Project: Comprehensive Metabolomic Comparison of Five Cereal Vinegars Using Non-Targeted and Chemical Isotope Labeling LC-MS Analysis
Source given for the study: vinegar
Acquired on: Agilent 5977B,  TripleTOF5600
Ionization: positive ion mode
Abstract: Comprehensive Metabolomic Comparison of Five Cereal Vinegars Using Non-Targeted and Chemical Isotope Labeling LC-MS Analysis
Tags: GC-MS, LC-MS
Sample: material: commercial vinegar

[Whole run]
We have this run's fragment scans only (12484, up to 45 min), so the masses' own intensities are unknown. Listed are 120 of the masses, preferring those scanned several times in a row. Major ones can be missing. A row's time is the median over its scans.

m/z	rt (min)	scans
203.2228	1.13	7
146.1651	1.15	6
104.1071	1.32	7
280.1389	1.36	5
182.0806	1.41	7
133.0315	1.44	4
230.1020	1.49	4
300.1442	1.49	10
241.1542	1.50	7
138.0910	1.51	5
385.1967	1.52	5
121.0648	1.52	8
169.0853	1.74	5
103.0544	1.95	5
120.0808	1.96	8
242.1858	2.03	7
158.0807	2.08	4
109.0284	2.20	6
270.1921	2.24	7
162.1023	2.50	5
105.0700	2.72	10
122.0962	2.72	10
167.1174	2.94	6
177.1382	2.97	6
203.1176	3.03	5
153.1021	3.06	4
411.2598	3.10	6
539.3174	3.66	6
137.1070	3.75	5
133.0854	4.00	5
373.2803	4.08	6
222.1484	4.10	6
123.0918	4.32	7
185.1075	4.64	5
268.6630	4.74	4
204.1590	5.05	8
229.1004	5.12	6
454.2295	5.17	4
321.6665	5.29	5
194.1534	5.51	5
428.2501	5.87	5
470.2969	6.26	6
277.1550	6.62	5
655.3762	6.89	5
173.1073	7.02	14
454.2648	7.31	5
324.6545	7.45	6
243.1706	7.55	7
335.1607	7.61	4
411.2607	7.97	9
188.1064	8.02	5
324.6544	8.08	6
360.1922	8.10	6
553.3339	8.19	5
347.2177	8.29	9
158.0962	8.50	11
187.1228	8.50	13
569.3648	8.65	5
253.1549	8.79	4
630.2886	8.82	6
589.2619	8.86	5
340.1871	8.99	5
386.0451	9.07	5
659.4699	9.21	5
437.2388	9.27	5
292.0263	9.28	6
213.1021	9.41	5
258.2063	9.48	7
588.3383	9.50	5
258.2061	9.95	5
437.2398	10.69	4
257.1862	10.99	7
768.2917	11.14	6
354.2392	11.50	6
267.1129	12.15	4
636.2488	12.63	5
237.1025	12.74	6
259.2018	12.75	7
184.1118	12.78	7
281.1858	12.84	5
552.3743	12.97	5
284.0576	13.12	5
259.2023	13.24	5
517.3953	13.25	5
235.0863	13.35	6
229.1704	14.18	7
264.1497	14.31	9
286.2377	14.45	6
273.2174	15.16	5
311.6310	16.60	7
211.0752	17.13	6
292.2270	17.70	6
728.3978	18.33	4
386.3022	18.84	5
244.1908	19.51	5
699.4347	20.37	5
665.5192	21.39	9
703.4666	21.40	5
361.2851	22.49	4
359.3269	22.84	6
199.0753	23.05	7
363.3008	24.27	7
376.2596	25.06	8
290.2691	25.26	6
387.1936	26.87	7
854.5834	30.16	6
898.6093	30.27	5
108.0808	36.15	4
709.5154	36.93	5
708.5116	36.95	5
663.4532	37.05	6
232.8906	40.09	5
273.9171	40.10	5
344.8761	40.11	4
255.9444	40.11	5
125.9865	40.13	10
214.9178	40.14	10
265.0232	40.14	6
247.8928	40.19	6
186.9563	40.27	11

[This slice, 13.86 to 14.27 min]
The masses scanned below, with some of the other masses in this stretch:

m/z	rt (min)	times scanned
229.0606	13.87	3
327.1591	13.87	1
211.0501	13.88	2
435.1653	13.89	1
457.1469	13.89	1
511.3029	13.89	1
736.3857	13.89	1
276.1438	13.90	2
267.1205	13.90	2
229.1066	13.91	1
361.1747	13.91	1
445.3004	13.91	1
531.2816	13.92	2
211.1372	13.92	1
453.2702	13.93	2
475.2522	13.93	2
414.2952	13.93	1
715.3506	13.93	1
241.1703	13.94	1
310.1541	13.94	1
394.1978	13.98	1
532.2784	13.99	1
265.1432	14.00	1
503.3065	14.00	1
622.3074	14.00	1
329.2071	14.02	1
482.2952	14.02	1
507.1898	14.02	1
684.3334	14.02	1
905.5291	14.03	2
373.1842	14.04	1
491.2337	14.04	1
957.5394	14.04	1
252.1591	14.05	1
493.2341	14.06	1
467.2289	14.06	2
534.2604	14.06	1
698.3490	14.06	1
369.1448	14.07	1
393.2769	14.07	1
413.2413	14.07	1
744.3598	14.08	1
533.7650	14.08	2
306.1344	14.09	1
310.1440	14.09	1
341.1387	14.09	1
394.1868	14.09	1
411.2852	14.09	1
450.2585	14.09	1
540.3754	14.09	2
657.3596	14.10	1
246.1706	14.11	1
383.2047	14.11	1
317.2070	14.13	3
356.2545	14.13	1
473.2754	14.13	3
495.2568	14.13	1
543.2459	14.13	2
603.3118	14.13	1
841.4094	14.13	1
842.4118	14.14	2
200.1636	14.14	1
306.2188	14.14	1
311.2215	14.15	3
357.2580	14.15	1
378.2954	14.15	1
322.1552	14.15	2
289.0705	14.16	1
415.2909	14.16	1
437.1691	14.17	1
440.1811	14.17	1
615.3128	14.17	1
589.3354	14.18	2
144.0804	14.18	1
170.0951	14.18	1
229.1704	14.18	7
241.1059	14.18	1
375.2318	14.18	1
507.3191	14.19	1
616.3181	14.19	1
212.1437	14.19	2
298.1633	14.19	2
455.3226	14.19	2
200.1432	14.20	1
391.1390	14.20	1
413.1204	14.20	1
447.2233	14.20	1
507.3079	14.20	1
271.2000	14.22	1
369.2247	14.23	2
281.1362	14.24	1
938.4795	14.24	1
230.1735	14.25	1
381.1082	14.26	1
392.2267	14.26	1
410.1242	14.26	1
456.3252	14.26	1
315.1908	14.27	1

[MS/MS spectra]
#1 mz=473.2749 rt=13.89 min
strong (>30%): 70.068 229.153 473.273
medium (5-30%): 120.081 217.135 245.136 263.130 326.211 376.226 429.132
Tentative composition C25H37N4O5+.
Fragment ions: 120.081: C8H10N+; 217.135: C13H17N2O+; 263.130: C15H19O4+; 326.211: C21H28NO2+; 473.273: C25H37N4O5+ precursor

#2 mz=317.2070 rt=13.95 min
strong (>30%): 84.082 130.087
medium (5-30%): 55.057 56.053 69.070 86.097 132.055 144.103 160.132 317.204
Small ions: 130.087 C6H12NO2+, 86.097 C5H12N+, 69.070 C5H9+. Possible markers: 86.097 (leucine or isoleucine immonium).

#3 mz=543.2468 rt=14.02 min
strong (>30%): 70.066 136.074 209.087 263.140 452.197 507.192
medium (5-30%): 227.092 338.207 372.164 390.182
Small ions: 70.066 C4H8N+. Possible markers: 70.066 (proline immonium).

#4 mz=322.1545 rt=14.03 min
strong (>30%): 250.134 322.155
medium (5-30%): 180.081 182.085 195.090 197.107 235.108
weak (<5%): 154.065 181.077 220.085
Unassigned.

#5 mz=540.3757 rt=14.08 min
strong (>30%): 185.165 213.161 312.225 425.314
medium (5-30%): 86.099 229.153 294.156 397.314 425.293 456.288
Likely formula C27H49N5O6 ([M+H]+, ion C27H50N5O6+).
Fragment ions: 185.165: C10H21N2O+; 213.161: C11H21N2O2+; 294.156: C13H20N5O3+; 312.225: C11H30N5O5+; 425.314: C22H41N4O4+

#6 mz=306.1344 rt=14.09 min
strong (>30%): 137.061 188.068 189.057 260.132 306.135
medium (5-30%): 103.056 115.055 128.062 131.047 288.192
Likely formula C16H19NO5 ([M+H]+, ion C16H20NO5+).

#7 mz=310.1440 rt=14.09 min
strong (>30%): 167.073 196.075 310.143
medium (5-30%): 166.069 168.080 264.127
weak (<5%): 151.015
The ion is C19H20NO3+.
Fragment ions: 167.073: C12H9N+•; 168.080: C12H10N+; 196.075: C13H10NO+; 310.143: C19H20NO3+ precursor

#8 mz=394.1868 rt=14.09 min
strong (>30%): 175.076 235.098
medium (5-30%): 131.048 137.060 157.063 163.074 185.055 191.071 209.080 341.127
Likely formula C20H24O7 ([M+NH4]+, ion C20H28NO7+).
Fragment ions: 137.060: C8H9O2+; 175.076: C11H11O2+; 191.071: C11H11O3+; 209.080: C11H13O4+; 235.098: C13H15O4+

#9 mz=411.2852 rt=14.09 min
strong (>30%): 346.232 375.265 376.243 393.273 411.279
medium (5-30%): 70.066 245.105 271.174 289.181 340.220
Losses from the precursor: H2O to 393.273, 2 H2O to 375.265. Small ions: 70.066 C4H8N+. Possible markers: 70.066 (proline immonium).

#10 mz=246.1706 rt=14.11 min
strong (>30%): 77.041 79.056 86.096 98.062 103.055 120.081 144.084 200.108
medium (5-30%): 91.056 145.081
Small ions: 86.096 C5H12N+. Possible markers: 86.096 (leucine or isoleucine immonium).

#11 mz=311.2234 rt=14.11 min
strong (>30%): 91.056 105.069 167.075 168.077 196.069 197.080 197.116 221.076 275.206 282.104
Small ions: 105.069 C8H9+.

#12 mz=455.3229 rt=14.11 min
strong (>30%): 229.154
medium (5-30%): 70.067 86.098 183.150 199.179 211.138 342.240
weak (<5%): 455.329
Likely formula C23H42N4O5 ([M+H]+, ion C23H43N4O5+). Class: Polypeptides.
Fragment ions: 183.150: C10H19N2O+; 199.179: C11H23N2O+; 229.154: C11H21N2O3+; 342.240: C17H32N3O4+

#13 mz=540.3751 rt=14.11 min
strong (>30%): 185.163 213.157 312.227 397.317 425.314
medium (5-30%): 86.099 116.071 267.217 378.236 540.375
Likely formula C27H49N5O6 ([M+H]+, ion C27H50N5O6+).
Fragment ions: 116.071: C5H10NO2+; 267.217: C14H27N4O+; 312.227: C16H30N3O3+; 378.236: C15H32N5O6+; 397.317: C21H41N4O3+; 425.314: C22H41N4O4+; 540.375: C27H50N5O6+ precursor

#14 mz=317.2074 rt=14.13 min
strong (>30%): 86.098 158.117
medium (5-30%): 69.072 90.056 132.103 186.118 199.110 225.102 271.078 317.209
Tentative composition C15H29N2O5+. A better scan would help confirm this.

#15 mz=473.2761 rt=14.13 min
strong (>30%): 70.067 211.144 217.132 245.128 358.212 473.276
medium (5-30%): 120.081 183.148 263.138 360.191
Likely formula C25H36N4O5 ([M+H]+, ion C25H37N4O5+).
Chance of each structure for C25H36N4O5 [M+H]+: CC(C)CC(N)C(=O)N1CCCC1C(=O)NC(Cc1ccccc1)C(=O)N1CCCC1C(=O)O (in silico), p=12%; CCC(C)C(N)C(=O)N1CCCC1C(=O)NC(Cc1ccccc1)C(=O)N1CCCC1C(=O)O (in silico), p=6%; not listed, p=82%
Fragment ions: 120.081: C8H10N+; 211.144: C11H19N2O2+; 245.128: C14H17N2O2+; 263.138: C14H19N2O3+; 358.212: C20H28N3O3+; 360.191: C19H26N3O4+; 473.276: C25H37N4O5+ precursor

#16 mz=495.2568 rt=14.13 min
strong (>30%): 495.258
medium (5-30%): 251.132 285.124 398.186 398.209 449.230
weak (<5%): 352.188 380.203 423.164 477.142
Likely formula C25H36N4O5 ([M+Na]+, ion C25H36N4NaO5+). Class: Polypeptides. This ion alone may not settle the call.
Fragment ions: 251.132: C17H17NO+•; 398.209: C22H28N3O4+ (C3H8NNaO lost); 423.164: C20H24N4NaO5+ (C5H12 lost); 449.230: C24H32N3NaO4+•; 495.258: C25H36N4NaO5+ precursor

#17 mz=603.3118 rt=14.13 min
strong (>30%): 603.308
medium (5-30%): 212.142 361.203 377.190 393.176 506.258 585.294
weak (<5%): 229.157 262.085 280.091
Likely formula C27H44N6O8 ([M+Na]+, ion C27H44N6NaO8+). This ion alone may not settle the call.
Fragment ions: 229.157: C14H22NaO+; 603.308: C27H44N6NaO8+ precursor

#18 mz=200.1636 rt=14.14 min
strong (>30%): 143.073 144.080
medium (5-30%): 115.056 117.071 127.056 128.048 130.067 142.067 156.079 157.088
Unknown.

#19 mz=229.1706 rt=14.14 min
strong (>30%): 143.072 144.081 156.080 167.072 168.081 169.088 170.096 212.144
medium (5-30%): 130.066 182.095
Likely formula C15H20N2 ([M+H]+, ion C15H21N2+).
Fragment ions: 130.066: C9H8N+ (C6H13N lost); 143.072: C10H9N+•; 144.081: C10H10N+ (C5H11N lost); 156.080: C11H10N+ (C4H11N lost); 169.088: C12H11N+•; 170.096: C12H12N+ (C3H9N lost); 212.144: C15H18N+ (NH3 lost)

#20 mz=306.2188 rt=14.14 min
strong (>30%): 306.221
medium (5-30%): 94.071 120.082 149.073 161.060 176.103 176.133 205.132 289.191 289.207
Small ions: 120.082 C8H10N+. Possible markers: 120.082 (phenylalanine immonium).

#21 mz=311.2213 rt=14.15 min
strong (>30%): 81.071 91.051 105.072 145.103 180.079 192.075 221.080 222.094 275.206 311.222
Small ions: 81.071 C6H9+.

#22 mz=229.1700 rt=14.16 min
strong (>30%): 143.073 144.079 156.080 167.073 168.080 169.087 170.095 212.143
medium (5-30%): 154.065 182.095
The ion is C15H21N2+. This ion alone may not settle the call. Much of the strong signal is not assigned to this ion.

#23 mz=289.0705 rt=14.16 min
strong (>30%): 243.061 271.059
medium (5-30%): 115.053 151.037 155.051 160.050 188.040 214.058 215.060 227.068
Likely formula C15H12O6 ([M+H]+, ion C15H13O6+).
Fragment ions: 115.053: C9H7+; 271.059: C15H11O5+ (H2O lost)

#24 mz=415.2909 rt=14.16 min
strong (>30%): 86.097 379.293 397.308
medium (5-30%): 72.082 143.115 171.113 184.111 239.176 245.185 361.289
Small ions: 86.097 C5H12N+, 72.082 C4H10N+. Possible markers: 86.097 (leucine or isoleucine immonium).

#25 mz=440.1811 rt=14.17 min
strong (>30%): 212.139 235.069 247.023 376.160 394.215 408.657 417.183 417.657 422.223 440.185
Not annotated.

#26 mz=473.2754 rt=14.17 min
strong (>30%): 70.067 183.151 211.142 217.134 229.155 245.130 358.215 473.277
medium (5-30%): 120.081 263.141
Likely formula C25H36N4O5 ([M+H]+, ion C25H37N4O5+). Class: Polypeptides.
Chance of each structure for C25H36N4O5 [M+H]+: CC(C)CC(N)C(=O)N1CCCC1C(=O)NC(Cc1ccccc1)C(=O)N1CCCC1C(=O)O (in silico), p=12%; CCC(C)C(N)C(=O)N1CCCC1C(=O)NC(Cc1ccccc1)C(=O)N1CCCC1C(=O)O (in silico), p=6%; not listed, p=82%
Fragment ions: 120.081: C8H10N+; 183.151: C10H19N2O+; 217.134: C13H17N2O+; 229.155: C11H21N2O3+; 245.130: C14H17N2O2+; 263.141: C14H19N2O3+; 473.277: C25H37N4O5+ precursor

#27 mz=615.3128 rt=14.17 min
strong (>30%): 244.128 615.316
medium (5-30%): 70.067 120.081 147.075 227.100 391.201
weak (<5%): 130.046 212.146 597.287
Likely formula C30H42N6O8 ([M+H]+, ion C30H43N6O8+). Class: Polypeptides.
Chance of each structure for C30H42N6O8 [M+H]+: CCC(C)C(NC(=O)C1CCC(=O)N1)C(=O)NC(Cc1ccccc1)C(=O)N1CCCC1C(=O)NC(CCC(N)=O)C(=O)O (in silico), p=14%; not listed, p=86%
Fragment ions: 120.081: C8H10N+; 244.128: C10H18N3O4+; 391.201: C24H27N2O3+; 615.316: C30H43N6O8+ precursor

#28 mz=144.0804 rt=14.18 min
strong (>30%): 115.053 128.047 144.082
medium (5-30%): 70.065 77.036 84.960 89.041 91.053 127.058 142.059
The ion is C10H10N+. May be an in-source fragment.

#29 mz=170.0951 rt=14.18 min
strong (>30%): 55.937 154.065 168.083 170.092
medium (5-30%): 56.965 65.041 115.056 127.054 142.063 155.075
Small ions: 127.054 C10H7+.

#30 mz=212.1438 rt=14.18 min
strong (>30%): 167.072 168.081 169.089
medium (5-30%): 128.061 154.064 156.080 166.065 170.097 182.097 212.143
Appears at about the same time as scan 19, and the two masses fit one molecule, C15H20N2, as [M+H]+ there and [M+H-NH3]+ here. So this ion is probably C15H18N+.
Fragment ions: 128.061: C10H8+•; 156.080: C11H10N+ (C4H8 lost); 168.081: C12H10N+ (C3H8 lost); 169.089: C12H11N+•; 170.097: C12H12N+ (C3H6 lost); 182.097: C13H12N+ (C2H6 lost); 212.143: C15H18N+ precursor

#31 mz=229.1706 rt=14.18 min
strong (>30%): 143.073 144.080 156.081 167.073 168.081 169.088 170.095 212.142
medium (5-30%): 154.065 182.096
Likely formula C15H20N2 ([M+H]+, ion C15H21N2+).

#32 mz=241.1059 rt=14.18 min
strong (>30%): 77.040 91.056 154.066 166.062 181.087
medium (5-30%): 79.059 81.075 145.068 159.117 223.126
Not annotated.

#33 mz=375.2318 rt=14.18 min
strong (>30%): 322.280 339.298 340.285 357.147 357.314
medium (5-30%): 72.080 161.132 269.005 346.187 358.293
Small ions: 161.132 C12H17+, 72.080 C4H10N+.

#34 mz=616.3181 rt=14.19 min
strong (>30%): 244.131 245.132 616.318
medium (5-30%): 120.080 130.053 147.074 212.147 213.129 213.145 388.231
Likely formula C30H42N6O8 ([M+H]+, ion C30H43N6O8+). Class: Polypeptides. What was isolated is the M+1 isotope of that ion.

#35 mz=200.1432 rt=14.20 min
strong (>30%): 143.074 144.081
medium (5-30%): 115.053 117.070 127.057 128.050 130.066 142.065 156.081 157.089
The ion is C14H18N+.
Fragment ions: 115.053: C9H7+ (C5H11N lost); 117.070: C9H9+ (C5H9N lost); 128.050: C9H6N+ (C5H12 lost); 130.066: C9H8N+ (C5H10 lost); 142.065: C10H8N+ (C4H10 lost); 143.074: C10H9N+•; 144.081: C10H10N+ (C4H8 lost); 156.081: C11H10N+ (C3H8 lost); 157.089: C11H11N+•

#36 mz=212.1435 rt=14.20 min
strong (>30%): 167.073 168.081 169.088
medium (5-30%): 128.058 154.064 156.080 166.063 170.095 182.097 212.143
Elutes with scan 19, and together they fit one molecule, C15H20N2, as [M+H]+ there and [M+H-NH3]+ here. The ion is then C15H18N+.
Fragment ions: 154.064: C11H8N+ (C4H10 lost); 156.080: C11H10N+ (C4H8 lost); 168.081: C12H10N+ (C3H8 lost); 169.088: C12H11N+•; 170.095: C12H12N+ (C3H6 lost); 182.097: C13H12N+ (C2H6 lost)

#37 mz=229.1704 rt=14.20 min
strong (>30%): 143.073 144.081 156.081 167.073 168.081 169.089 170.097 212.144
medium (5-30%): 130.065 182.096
Likely formula C15H20N2 ([M+H]+, ion C15H21N2+).
Fragment ions: 130.065: C9H8N+ (C6H13N lost); 143.073: C10H9N+•; 144.081: C10H10N+ (C5H11N lost); 156.081: C11H10N+ (C4H11N lost); 169.089: C12H11N+•; 170.097: C12H12N+ (C3H9N lost); 212.144: C15H18N+ (NH3 lost)

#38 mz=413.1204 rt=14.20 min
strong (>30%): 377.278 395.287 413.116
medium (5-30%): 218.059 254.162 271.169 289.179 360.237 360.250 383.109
Losses from the precursor: CH2O to 383.109.

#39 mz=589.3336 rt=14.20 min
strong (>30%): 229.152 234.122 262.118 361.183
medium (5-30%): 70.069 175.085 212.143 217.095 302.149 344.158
Not annotated.

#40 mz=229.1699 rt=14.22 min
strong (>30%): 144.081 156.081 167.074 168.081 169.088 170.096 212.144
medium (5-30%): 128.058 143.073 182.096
Likely formula C15H20N2 ([M+H]+, ion C15H21N2+).
Fragment ions: 143.073: C10H9N+•; 144.081: C10H10N+ (C5H11N lost); 156.081: C11H10N+ (C4H11N lost); 169.088: C12H11N+•; 170.096: C12H12N+ (C3H9N lost); 212.144: C15H18N+ (NH3 lost)

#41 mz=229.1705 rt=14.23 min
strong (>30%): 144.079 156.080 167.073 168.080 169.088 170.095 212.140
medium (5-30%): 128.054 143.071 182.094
Tentative composition C15H21N2+. This spectrum alone may not be enough to confirm it.

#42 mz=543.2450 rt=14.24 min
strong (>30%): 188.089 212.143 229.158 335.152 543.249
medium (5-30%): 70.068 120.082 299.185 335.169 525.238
Losses from the precursor: H2O to 525.238. Small ions: 120.082 C8H10N+. Possible markers: 120.082 (phenylalanine immonium). Ranked ion formulas (unconfirmed): C30H36N2NaO6+, score 0.21.

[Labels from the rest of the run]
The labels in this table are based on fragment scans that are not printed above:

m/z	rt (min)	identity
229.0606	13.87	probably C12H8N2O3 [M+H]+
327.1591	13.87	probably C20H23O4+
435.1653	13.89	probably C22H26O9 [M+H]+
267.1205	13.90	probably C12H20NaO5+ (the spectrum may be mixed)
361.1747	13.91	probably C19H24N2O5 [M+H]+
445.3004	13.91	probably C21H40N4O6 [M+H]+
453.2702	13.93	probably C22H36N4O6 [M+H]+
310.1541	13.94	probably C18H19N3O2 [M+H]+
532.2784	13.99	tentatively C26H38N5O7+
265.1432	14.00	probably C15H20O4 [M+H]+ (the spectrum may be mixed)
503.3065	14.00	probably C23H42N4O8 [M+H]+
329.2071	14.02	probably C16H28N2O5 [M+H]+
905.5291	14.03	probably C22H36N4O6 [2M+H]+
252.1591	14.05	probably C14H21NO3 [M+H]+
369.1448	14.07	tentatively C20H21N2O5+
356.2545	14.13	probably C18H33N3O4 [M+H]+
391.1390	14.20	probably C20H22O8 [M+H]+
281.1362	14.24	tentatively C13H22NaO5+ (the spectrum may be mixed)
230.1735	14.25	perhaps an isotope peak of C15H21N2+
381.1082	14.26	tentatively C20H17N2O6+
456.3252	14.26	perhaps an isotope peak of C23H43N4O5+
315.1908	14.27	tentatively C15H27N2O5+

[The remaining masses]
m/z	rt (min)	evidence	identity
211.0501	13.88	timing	probably [M+H-H2O]+ of the molecule that gives 229.0606 (C12H8N2O3)
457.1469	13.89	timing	probably [M+Na]+ of the molecule that gives 435.1653 (C22H26O9)
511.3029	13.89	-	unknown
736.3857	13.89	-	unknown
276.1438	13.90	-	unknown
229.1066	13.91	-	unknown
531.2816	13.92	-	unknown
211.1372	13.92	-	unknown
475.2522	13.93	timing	probably [M+Na]+ of the molecule that gives 453.2702 (C22H36N4O6)
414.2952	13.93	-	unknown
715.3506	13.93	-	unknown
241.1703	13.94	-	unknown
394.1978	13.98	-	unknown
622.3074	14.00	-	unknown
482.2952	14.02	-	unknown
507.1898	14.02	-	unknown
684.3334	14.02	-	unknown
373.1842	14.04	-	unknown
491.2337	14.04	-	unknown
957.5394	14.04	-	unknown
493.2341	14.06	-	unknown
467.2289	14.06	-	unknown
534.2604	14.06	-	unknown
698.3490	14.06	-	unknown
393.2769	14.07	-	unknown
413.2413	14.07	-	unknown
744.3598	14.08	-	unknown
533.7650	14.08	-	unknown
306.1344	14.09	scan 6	probably C16H19NO5 [M+H]+
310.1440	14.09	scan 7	C19H20NO3+
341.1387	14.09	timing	probably [M+H-2H2O]+ of the molecule that gives 394.1868 (C20H24O7)
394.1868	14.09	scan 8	probably C20H24O7 [M+NH4]+
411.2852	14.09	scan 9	unknown
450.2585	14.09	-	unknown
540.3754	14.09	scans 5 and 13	probably C27H49N5O6 [M+H]+
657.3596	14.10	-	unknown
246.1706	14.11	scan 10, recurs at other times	unknown (perhaps background, or a peak's tail)
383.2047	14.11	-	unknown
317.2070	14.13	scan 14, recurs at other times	tentatively C15H29N2O5+ (perhaps background, or a peak's tail)
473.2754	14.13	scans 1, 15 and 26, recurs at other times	probably C25H36N4O5 [M+H]+ (perhaps background, or a peak's tail)
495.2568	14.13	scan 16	probably C25H36N4O5 [M+Na]+
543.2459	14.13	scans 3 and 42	unknown
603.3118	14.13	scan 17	probably C27H44N6O8 [M+Na]+
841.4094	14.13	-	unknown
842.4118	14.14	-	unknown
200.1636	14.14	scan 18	unknown
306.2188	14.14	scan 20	unknown
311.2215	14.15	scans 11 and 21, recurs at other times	unknown (perhaps background, or a peak's tail)
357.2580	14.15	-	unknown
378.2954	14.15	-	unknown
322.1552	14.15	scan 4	unknown
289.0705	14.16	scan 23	probably C15H12O6 [M+H]+
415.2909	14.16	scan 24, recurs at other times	unknown (perhaps background, or a peak's tail)
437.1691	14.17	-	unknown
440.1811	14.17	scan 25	unknown
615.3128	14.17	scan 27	probably C30H42N6O8 [M+H]+
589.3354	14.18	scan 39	unknown
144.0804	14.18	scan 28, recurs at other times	probably C10H10N+ (perhaps background, or a peak's tail)
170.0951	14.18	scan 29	unknown
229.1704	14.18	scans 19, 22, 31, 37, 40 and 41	probably C15H20N2 [M+H]+
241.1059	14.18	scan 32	unknown
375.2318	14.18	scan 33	unknown
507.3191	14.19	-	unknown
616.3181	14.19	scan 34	perhaps an isotope peak of C30H43N6O8+
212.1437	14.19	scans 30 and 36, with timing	probably [M+H-NH3]+ of the molecule that gives 229.1704 (C15H20N2)
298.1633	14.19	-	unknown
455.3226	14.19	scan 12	probably C23H42N4O5 [M+H]+
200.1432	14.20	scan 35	C14H18N+
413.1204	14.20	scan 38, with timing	probably [M+Na]+ of the molecule that gives 391.1390 (C20H22O8)
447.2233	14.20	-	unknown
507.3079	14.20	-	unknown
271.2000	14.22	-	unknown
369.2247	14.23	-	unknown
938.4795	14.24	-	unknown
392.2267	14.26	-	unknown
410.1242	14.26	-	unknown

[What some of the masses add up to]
- At 13.87 min, 2 masses probably come from one molecule, C12H8N2O3: 229.0606 [M+H]+ and 211.0501 [M+H-H2O]+.
- At 13.89 min, 2 masses probably come from one molecule, C22H26O9: 435.1653 [M+H]+ and 457.1469 [M+Na]+.
- At 13.93 min, 2 masses probably come from one molecule, C22H36N4O6: 453.2702 [M+H]+ and 475.2522 [M+Na]+.
- At 14.09 min, 2 masses probably come from one molecule, C20H24O7: 394.1868 [M+NH4]+ and 341.1387 [M+H-2H2O]+.
- At 14.18 min, 2 masses probably come from one molecule, C15H20N2: 229.1704 [M+H]+ and 212.1437 [M+H-NH3]+.
- At 14.20 min, 2 masses probably come from one molecule, C20H22O8: 391.1390 [M+H]+ and 413.1204 [M+Na]+.